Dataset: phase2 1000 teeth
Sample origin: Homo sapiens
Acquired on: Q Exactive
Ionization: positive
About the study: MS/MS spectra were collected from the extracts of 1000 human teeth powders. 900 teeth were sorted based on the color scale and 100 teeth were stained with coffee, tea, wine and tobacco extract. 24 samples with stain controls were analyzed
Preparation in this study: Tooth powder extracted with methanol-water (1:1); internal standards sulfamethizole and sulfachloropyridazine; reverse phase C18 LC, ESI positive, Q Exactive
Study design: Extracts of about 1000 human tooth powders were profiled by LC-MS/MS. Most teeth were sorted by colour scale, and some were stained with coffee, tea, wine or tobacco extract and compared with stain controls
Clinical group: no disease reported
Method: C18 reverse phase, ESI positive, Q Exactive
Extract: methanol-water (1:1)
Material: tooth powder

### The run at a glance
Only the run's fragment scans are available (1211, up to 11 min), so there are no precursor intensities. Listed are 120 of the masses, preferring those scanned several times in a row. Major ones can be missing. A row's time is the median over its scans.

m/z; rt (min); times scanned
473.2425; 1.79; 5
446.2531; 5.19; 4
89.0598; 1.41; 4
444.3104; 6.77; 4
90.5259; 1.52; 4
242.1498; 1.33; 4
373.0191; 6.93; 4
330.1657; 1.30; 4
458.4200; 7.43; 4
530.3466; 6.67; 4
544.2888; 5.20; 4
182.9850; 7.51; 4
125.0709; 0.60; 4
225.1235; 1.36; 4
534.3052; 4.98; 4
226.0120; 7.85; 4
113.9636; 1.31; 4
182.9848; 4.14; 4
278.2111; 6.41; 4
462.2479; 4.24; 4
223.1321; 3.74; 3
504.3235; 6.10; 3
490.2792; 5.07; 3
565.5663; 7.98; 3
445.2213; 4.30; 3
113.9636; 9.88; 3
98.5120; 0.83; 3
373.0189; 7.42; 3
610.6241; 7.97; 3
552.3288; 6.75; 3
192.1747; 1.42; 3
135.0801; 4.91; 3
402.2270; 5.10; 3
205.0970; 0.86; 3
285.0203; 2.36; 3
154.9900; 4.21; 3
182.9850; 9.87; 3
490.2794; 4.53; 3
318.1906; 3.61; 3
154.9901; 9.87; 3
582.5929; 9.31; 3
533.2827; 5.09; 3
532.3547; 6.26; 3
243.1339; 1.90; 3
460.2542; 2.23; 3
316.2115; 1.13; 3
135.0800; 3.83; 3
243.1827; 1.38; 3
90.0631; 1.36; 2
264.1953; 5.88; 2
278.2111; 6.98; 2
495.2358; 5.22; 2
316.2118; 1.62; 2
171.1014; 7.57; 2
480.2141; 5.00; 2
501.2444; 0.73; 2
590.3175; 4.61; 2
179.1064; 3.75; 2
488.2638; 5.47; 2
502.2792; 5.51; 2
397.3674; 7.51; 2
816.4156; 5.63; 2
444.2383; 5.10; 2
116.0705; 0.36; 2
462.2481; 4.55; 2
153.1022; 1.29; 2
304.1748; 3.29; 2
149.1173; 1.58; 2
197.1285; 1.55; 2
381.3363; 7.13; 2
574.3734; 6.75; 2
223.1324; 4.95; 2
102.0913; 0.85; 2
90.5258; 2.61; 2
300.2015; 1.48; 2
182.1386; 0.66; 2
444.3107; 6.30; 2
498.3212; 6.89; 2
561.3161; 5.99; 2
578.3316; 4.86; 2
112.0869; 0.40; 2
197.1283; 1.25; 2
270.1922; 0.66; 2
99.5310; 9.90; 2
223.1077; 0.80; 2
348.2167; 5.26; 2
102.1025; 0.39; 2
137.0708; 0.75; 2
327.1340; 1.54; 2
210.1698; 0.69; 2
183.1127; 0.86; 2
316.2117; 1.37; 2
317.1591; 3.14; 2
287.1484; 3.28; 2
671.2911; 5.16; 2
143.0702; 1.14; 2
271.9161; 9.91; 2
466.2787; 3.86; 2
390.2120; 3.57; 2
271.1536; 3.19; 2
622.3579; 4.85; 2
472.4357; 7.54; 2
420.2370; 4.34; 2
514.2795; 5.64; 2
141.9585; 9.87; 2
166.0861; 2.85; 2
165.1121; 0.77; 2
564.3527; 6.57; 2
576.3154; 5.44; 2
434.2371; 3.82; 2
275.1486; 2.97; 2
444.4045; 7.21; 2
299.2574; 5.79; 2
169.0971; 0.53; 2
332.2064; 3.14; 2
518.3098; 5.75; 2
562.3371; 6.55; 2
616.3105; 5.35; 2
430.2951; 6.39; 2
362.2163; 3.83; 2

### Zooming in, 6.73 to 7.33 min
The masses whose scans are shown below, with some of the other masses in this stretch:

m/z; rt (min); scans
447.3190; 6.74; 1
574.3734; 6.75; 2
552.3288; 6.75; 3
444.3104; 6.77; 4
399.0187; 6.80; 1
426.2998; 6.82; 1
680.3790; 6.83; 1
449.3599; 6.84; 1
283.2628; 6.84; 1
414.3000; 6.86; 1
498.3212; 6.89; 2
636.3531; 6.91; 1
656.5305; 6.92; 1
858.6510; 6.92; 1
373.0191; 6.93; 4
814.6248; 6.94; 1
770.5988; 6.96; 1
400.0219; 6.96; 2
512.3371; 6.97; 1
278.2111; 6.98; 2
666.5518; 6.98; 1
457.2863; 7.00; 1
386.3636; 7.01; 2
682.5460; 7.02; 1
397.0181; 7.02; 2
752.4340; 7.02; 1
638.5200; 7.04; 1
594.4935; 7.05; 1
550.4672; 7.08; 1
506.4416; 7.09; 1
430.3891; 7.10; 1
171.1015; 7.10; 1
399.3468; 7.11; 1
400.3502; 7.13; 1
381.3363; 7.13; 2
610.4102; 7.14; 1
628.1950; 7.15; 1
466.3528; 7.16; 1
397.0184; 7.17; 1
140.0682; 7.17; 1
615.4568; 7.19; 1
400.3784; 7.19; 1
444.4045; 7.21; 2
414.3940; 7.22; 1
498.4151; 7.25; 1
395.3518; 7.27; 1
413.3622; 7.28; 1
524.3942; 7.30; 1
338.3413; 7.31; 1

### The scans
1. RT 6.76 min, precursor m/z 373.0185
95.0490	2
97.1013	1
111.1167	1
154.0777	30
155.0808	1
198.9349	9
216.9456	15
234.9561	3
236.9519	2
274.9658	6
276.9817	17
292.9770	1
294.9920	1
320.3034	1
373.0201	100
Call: Reads as inorganic or metal-containing ion.

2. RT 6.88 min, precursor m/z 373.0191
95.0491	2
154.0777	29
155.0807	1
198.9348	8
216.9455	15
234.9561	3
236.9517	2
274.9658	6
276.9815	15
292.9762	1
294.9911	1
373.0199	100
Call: Reads as inorganic or metal-containing ion.

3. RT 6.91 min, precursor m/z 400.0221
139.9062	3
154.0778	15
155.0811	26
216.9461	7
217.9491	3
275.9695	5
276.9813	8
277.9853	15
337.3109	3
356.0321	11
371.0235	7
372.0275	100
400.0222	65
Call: Losses from the precursor: CO to 372.0275, CO2 to 356.0321. No confident formula. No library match.

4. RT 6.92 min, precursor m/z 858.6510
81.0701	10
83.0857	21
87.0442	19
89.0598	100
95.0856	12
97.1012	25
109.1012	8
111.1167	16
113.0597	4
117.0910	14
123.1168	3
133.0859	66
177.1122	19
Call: Ion C44H92NO14+, likely [M+NH4]+ of C44H88O14; structure open.
Fragment ions:
81.0701 C6H9+
83.0857 C6H11+
87.0442 C4H7O2+
89.0598 C4H9O2+
95.0856 C7H11+
97.1012 C7H13+
109.1012 C8H13+
111.1167 C8H15+
117.0910 C6H13O2+
133.0859 C6H13O3+
177.1122 C8H17O4+
Candidates for C44H88O14 [M+NH4]+, with the chance of each:
CCCCCCCCC=CCCCCCCCCOCCOCCOCCOCCOCCOCCOCCOCCOCCOCCOCCOCCOCCO (in silico) (0.14)
something else (0.86)

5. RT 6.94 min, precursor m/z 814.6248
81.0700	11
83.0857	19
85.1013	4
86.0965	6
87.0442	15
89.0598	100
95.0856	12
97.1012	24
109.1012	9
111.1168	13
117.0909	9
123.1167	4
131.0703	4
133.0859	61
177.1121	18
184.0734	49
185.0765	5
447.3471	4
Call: Low-mass fragments fit 133.0859 C6H13O3+, 111.1168 C8H15+, 109.1012 C8H13+, 97.1012 C7H13+, 95.0856 C7H11+, 89.0598 C4H9O2+, 87.0442 C4H7O2+, 86.0965 C5H12N+, 83.0857 C6H11+, 81.0700 C6H9+. No confident formula. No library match.

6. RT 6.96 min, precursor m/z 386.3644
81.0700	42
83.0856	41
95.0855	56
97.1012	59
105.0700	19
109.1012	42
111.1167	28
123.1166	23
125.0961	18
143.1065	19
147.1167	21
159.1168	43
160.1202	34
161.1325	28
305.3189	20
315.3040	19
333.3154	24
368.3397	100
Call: Best ion formula, uncertain: C23H48NO3+. This scan alone may not settle the call.
Fragment ions:
81.0700 C6H9+
83.0856 C6H11+
95.0855 C7H11+
97.1012 C7H13+
105.0700 C8H9+
109.1012 C8H13+
111.1167 C8H15+
123.1166 C9H15+
125.0961 C8H13O+
143.1065 C8H15O2+
147.1167 C11H15+
159.1168 C12H15+
161.1325 C12H17+
305.3189 C22H41+
315.3040 C23H39+
333.3154 C23H41O+

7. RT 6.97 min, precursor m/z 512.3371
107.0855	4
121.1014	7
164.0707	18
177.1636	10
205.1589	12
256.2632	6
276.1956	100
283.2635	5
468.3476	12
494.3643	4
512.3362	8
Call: Best ion formula, uncertain: C31H46NO5+. This ion alone may not settle the call.
Fragment ions:
107.0855 C8H11+
121.1014 C9H13+
164.0707 C9H10NO2+
177.1636 C13H21+
205.1589 C14H21O+
256.2632 C16H34NO+
276.1956 C17H26NO2+
283.2635 C18H35O2+
468.3476 C30H46NO3+
512.3362 precursor

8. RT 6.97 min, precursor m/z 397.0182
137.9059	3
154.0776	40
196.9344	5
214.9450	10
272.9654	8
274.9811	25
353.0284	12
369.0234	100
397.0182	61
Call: Losses from the precursor: CO to 369.0234, CO2 to 353.0284. Formula candidates: C19H14BrN2O3+ 0.13. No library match.

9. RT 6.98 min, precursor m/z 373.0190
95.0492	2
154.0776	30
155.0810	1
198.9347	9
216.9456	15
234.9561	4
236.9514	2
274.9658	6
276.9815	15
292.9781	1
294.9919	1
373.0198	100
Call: Reads as inorganic or metal-containing ion.

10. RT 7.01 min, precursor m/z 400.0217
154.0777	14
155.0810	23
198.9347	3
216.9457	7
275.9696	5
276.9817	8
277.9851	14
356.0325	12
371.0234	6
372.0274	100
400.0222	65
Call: Losses from the precursor: CO to 372.0274, CO2 to 356.0325. No confident formula. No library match.

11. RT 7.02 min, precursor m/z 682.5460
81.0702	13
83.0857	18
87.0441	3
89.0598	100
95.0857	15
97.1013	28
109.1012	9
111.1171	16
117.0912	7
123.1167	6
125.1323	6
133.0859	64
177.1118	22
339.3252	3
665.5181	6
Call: [M+NH4]+ of C36H72O10; a weak lead is CCCCCCCCC=CCCCCCCCCOCCOCCOCCOCCOCCOCCOCCOCCOCCO or something close to it. Likely class: Organooxygen compounds.
Fragment ions:
81.0702 C6H9+
83.0857 C6H11+
95.0857 C7H11+
97.1013 C7H13+
109.1012 C8H13+
111.1171 C8H15+
117.0912 C6H13O2+
123.1167 C9H15+
125.1323 C9H17+
665.5181 C36H73O10+

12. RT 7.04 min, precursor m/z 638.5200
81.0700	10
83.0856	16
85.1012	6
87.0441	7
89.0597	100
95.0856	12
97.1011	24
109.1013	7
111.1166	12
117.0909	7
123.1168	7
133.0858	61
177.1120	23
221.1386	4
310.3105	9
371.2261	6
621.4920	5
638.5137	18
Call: [M+NH4]+ of C34H68O9; a weak lead is CCCCCCCCC=CCCCCCCCCOCCOCCOCCOCCOCCOCCOCCOCCO or something close to it. Likely class: Organooxygen compounds.
Fragment ions:
81.0700 C6H9+
83.0856 C6H11+
85.1012 C6H13+
87.0441 C4H7O2+
95.0856 C7H11+
97.1011 C7H13+
109.1013 C8H13+
111.1166 C8H15+
117.0909 C6H13O2+
123.1168 C9H15+
310.3105 C20H40NO+
371.2261 C16H35O9+
621.4920 C34H69O9+
638.5137 precursor

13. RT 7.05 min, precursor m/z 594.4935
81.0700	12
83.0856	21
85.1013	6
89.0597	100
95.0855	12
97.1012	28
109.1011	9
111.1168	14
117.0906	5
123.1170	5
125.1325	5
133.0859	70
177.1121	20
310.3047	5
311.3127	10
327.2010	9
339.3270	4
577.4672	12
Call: [M+NH4]+ of C32H64O8; a weak lead is CCCCCCCCC=CCCCCCCCCOCCOCCOCCOCCOCCOCCOCCO or something close to it. Likely class: Organooxygen compounds.
Fragment ions:
81.0700 C6H9+
83.0856 C6H11+
85.1013 C6H13+
95.0855 C7H11+
97.1012 C7H13+
109.1011 C8H13+
111.1168 C8H15+
117.0906 C6H13O2+
123.1170 C9H15+
125.1325 C9H17+
327.2010 C14H31O8+
577.4672 C32H65O8+

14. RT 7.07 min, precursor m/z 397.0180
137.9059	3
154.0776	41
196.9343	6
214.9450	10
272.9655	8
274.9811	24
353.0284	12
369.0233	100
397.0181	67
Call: Losses from the precursor: CO to 369.0233, CO2 to 353.0284. Formula candidates: C19H14BrN2O3+ 0.13. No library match.

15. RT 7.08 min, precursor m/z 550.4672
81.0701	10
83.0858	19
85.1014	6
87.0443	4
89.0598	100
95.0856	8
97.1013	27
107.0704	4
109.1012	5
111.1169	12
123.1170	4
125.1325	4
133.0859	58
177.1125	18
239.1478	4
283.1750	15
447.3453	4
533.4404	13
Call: [M+NH4]+ of C30H60O7; a weak lead is CCCCCCCCC=CCCCCCCCCOCCOCCOCCOCCOCCOCCO or something close to it. Likely class: Organooxygen compounds.
Fragment ions:
81.0701 C6H9+
83.0858 C6H11+
85.1014 C6H13+
95.0856 C7H11+
97.1013 C7H13+
107.0704 C4H11O3+
109.1012 C8H13+
111.1169 C8H15+
123.1170 C9H15+
125.1325 C9H17+
283.1750 C12H27O7+
533.4404 C30H61O7+

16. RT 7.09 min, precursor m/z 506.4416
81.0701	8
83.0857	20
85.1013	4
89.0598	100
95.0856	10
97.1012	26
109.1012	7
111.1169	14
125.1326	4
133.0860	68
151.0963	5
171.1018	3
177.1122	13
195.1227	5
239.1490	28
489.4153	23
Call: Ion C28H60NO6+, likely [M+NH4]+ of C28H56O6; structure open. Likely class: Organooxygen compounds.
Fragment ions:
81.0701 C6H9+
83.0857 C6H11+
85.1013 C6H13+
95.0856 C7H11+
97.1012 C7H13+
109.1012 C8H13+
111.1169 C8H15+
125.1326 C9H17+
151.0963 C6H15O4+
195.1227 C8H19O5+
239.1490 C10H23O6+
489.4153 C28H57O6+
Candidates for C28H56O6 [M+NH4]+, with the chance of each:
CCCCCCCCC=CCCCCCCCCOCCOCCOCCOCCOCCO (0.49)
something else (0.51)

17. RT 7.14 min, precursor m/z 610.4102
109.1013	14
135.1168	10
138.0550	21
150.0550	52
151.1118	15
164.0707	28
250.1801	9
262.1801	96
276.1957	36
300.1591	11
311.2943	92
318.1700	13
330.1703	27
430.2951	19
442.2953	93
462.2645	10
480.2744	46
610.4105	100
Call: Formula candidates: C37H56NO6+ 0.59. Under C37H56NO6+: peaks explained: 480.2744 C29H38NO5+, 442.2953 C27H40NO4+, 430.2951 C26H40NO4+, 330.1703 C19H24NO4+, 318.1700 C18H24NO4+, 311.2943 C20H39O2+, 300.1591 C18H22NO3+, 276.1957 C17H26NO2+, 262.1801 C16H24NO2+, 250.1801 C15H24NO2+, 164.0707 C9H10NO2+, 151.1118 C10H15O+, 150.0550 C8H8NO2+, 135.1168 C10H15+, 109.1013 C8H13+. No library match.

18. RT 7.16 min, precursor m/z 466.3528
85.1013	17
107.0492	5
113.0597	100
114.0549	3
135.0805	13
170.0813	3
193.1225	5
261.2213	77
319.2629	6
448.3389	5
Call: Ion C27H48NO5+, likely [M+NH4]+ of C27H44O5; structure open. Likely class: Benzene and substituted derivatives.
Fragment ions:
85.1013 C6H13+
107.0492 C7H7O+
113.0597 C6H9O2+
135.0805 C9H11O+
193.1225 C12H17O2+
261.2213 C18H29O+
319.2629 C21H35O2+

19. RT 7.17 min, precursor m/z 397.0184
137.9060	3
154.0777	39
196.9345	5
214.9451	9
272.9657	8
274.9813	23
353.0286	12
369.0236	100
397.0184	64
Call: Losses from the precursor: CO to 369.0236, CO2 to 353.0286. Formula candidates: C16H15BrFN2O4+ 0.08. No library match.

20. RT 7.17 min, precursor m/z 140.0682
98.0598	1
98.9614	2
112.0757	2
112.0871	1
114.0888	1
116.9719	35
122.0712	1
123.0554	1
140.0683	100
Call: Reads as inorganic or metal-containing ion. This scan alone may not settle the call.

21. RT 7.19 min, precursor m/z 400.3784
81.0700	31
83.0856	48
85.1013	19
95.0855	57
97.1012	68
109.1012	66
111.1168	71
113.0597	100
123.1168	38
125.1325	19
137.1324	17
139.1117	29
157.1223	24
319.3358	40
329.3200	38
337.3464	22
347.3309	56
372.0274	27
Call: Ion C24H50NO3+, likely [M+NH4]+ of C24H46O3; structure open.
Fragment ions:
81.0700 C6H9+
83.0856 C6H11+
85.1013 C6H13+
95.0855 C7H11+
97.1012 C7H13+
109.1012 C8H13+
111.1168 C8H15+
113.0597 C6H9O2+
123.1168 C9H15+
125.1325 C9H17+
137.1324 C10H17+
139.1117 C9H15O+
157.1223 C9H17O2+
319.3358 C23H43+
329.3200 C24H41+
337.3464 C23H45O+
347.3309 C24H43O+
Candidates for C24H46O3 [M+NH4]+, with the chance of each:
CC(C)CCCC(C)CCCC(C)CCCC1CCC(C(C)C(=O)O)OC1 (0.37)
something else (0.63)

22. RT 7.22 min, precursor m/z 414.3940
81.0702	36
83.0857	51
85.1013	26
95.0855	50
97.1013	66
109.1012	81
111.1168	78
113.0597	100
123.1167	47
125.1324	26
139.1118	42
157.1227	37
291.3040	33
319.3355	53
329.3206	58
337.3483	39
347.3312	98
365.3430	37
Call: Ion C25H52NO3+, likely [M+NH4]+ of C25H48O3; structure open.
Fragment ions:
81.0702 C6H9+
83.0857 C6H11+
85.1013 C6H13+
95.0855 C7H11+
97.1013 C7H13+
109.1012 C8H13+
111.1168 C8H15+
113.0597 C6H9O2+
123.1167 C9H15+
125.1324 C9H17+
139.1118 C9H15O+
157.1227 C9H17O2+
319.3355 C23H43+
329.3206 C24H41+
337.3483 C23H45O+
347.3312 C24H43O+
365.3430 C24H45O2+

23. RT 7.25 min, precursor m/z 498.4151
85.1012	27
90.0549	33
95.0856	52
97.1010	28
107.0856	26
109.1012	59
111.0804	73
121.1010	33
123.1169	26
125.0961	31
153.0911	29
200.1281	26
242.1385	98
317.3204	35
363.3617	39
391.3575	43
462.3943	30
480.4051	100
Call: Ion C29H56NO5+, likely [M+H]+ of C29H55NO5; structure open.
Fragment ions:
85.1012 C6H13+
90.0549 C3H8NO2+
95.0856 C7H11+
97.1010 C7H13+
107.0856 C8H11+
109.1012 C8H13+
111.0804 C7H11O+
121.1010 C9H13+
123.1169 C9H15+
125.0961 C8H13O+
153.0911 C9H13O2+
200.1281 C10H18NO3+
242.1385 C12H20NO4+
317.3204 C23H41+
363.3617 C25H47O+
391.3575 C26H47O2+
462.3943 C29H52NO3+
480.4051 C29H54NO4+

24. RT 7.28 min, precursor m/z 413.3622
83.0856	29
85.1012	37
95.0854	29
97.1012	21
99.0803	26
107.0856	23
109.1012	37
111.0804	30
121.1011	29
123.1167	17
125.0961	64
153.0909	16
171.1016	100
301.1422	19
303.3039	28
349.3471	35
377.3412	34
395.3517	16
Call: Ion C25H49O4+, likely [M+H]+ of C25H48O4; structure open.
Fragment ions:
83.0856 C6H11+
85.1012 C6H13+
95.0854 C7H11+
97.1012 C7H13+
99.0803 C6H11O+
107.0856 C8H11+
109.1012 C8H13+
111.0804 C7H11O+
121.1011 C9H13+
123.1167 C9H15+
125.0961 C8H13O+
153.0909 C9H13O2+
171.1016 C9H15O3+
303.3039 C22H39+
349.3471 C24H45O+
377.3412 C25H45O2+
395.3517 C25H47O3+

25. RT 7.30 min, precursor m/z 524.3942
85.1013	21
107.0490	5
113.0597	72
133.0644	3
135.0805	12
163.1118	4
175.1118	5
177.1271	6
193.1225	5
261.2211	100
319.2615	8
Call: The ion is C30H54NO6+.
Fragment ions:
85.1013 C6H13+
107.0490 C7H7O+
113.0597 C6H9O2+
135.0805 C9H11O+
163.1118 C11H15O+
175.1118 C12H15O+
177.1271 C12H17O+
193.1225 C12H17O2+
261.2211 C18H29O+
319.2615 C21H35O2+

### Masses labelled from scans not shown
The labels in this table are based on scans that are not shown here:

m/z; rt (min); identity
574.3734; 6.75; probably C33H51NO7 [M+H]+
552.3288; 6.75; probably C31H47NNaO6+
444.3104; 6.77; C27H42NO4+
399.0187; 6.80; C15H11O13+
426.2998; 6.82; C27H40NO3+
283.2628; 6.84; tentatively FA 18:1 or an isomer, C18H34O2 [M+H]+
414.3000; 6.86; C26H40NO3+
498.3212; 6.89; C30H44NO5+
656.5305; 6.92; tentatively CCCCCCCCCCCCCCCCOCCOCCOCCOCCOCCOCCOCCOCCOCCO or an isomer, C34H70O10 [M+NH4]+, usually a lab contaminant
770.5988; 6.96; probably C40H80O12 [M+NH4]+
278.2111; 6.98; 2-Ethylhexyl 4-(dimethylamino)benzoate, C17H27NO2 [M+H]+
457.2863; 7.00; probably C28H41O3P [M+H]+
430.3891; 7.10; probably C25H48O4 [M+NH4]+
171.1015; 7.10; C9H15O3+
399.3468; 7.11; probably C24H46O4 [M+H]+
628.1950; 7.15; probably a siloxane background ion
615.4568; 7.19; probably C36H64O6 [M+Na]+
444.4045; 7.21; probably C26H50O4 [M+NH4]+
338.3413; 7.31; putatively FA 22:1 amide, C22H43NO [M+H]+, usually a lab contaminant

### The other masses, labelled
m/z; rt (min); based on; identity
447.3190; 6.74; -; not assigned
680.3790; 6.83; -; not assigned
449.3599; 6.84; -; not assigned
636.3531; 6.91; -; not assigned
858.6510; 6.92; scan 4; probably C44H88O14 [M+NH4]+
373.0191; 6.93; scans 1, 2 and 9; probably an inorganic or metal-containing ion
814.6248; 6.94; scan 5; not assigned
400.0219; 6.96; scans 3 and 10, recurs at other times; not assigned (perhaps background, or a peak's tail)
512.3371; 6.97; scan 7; tentatively C31H46NO5+
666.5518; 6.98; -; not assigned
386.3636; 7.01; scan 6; tentatively C23H48NO3+
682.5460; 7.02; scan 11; tentatively CCCCCCCCC=CCCCCCCCCOCCOCCOCCOCCOCCOCCOCCOCCOCCO or an isomer, C36H72O10 [M+NH4]+, usually a lab contaminant
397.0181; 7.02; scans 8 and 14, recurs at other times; not assigned (perhaps background, or a peak's tail)
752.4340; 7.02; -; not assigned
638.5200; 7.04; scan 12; tentatively CCCCCCCCC=CCCCCCCCCOCCOCCOCCOCCOCCOCCOCCOCCO or an isomer, C34H68O9 [M+NH4]+, usually a lab contaminant
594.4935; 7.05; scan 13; tentatively CCCCCCCCC=CCCCCCCCCOCCOCCOCCOCCOCCOCCOCCO or an isomer, C32H64O8 [M+NH4]+, usually a lab contaminant
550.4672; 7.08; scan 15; tentatively CCCCCCCCC=CCCCCCCCCOCCOCCOCCOCCOCCOCCO or an isomer, C30H60O7 [M+NH4]+, usually a lab contaminant
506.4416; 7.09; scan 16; probably C28H56O6 [M+NH4]+, in a PEG-type series, so probably a contaminant
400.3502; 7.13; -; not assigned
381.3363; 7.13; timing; probably [M+H-H2O]+ of the molecule that gives 399.3468 (C24H46O4)
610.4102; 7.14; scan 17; not assigned
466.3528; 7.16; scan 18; probably C27H44O5 [M+NH4]+
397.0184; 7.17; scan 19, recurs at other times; not assigned (perhaps background, or a peak's tail)
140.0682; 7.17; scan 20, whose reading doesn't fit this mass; not assigned
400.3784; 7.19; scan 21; probably C24H46O3 [M+NH4]+
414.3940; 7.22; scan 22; probably C25H48O3 [M+NH4]+
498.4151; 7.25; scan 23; probably C29H55NO5 [M+H]+
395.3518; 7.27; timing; probably [M+H-H2O]+ of the molecule that gives 413.3622 (C25H48O4)
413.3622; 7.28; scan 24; probably C25H48O4 [M+H]+
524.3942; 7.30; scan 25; C30H54NO6+

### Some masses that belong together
- At 7.11 min, 2 masses probably come from one molecule, C24H46O4: 399.3468 [M+H]+ and 381.3363 [M+H-H2O]+.
- At 7.28 min, 2 masses probably come from one molecule, C25H48O4: 413.3622 [M+H]+ and 395.3518 [M+H-H2O]+.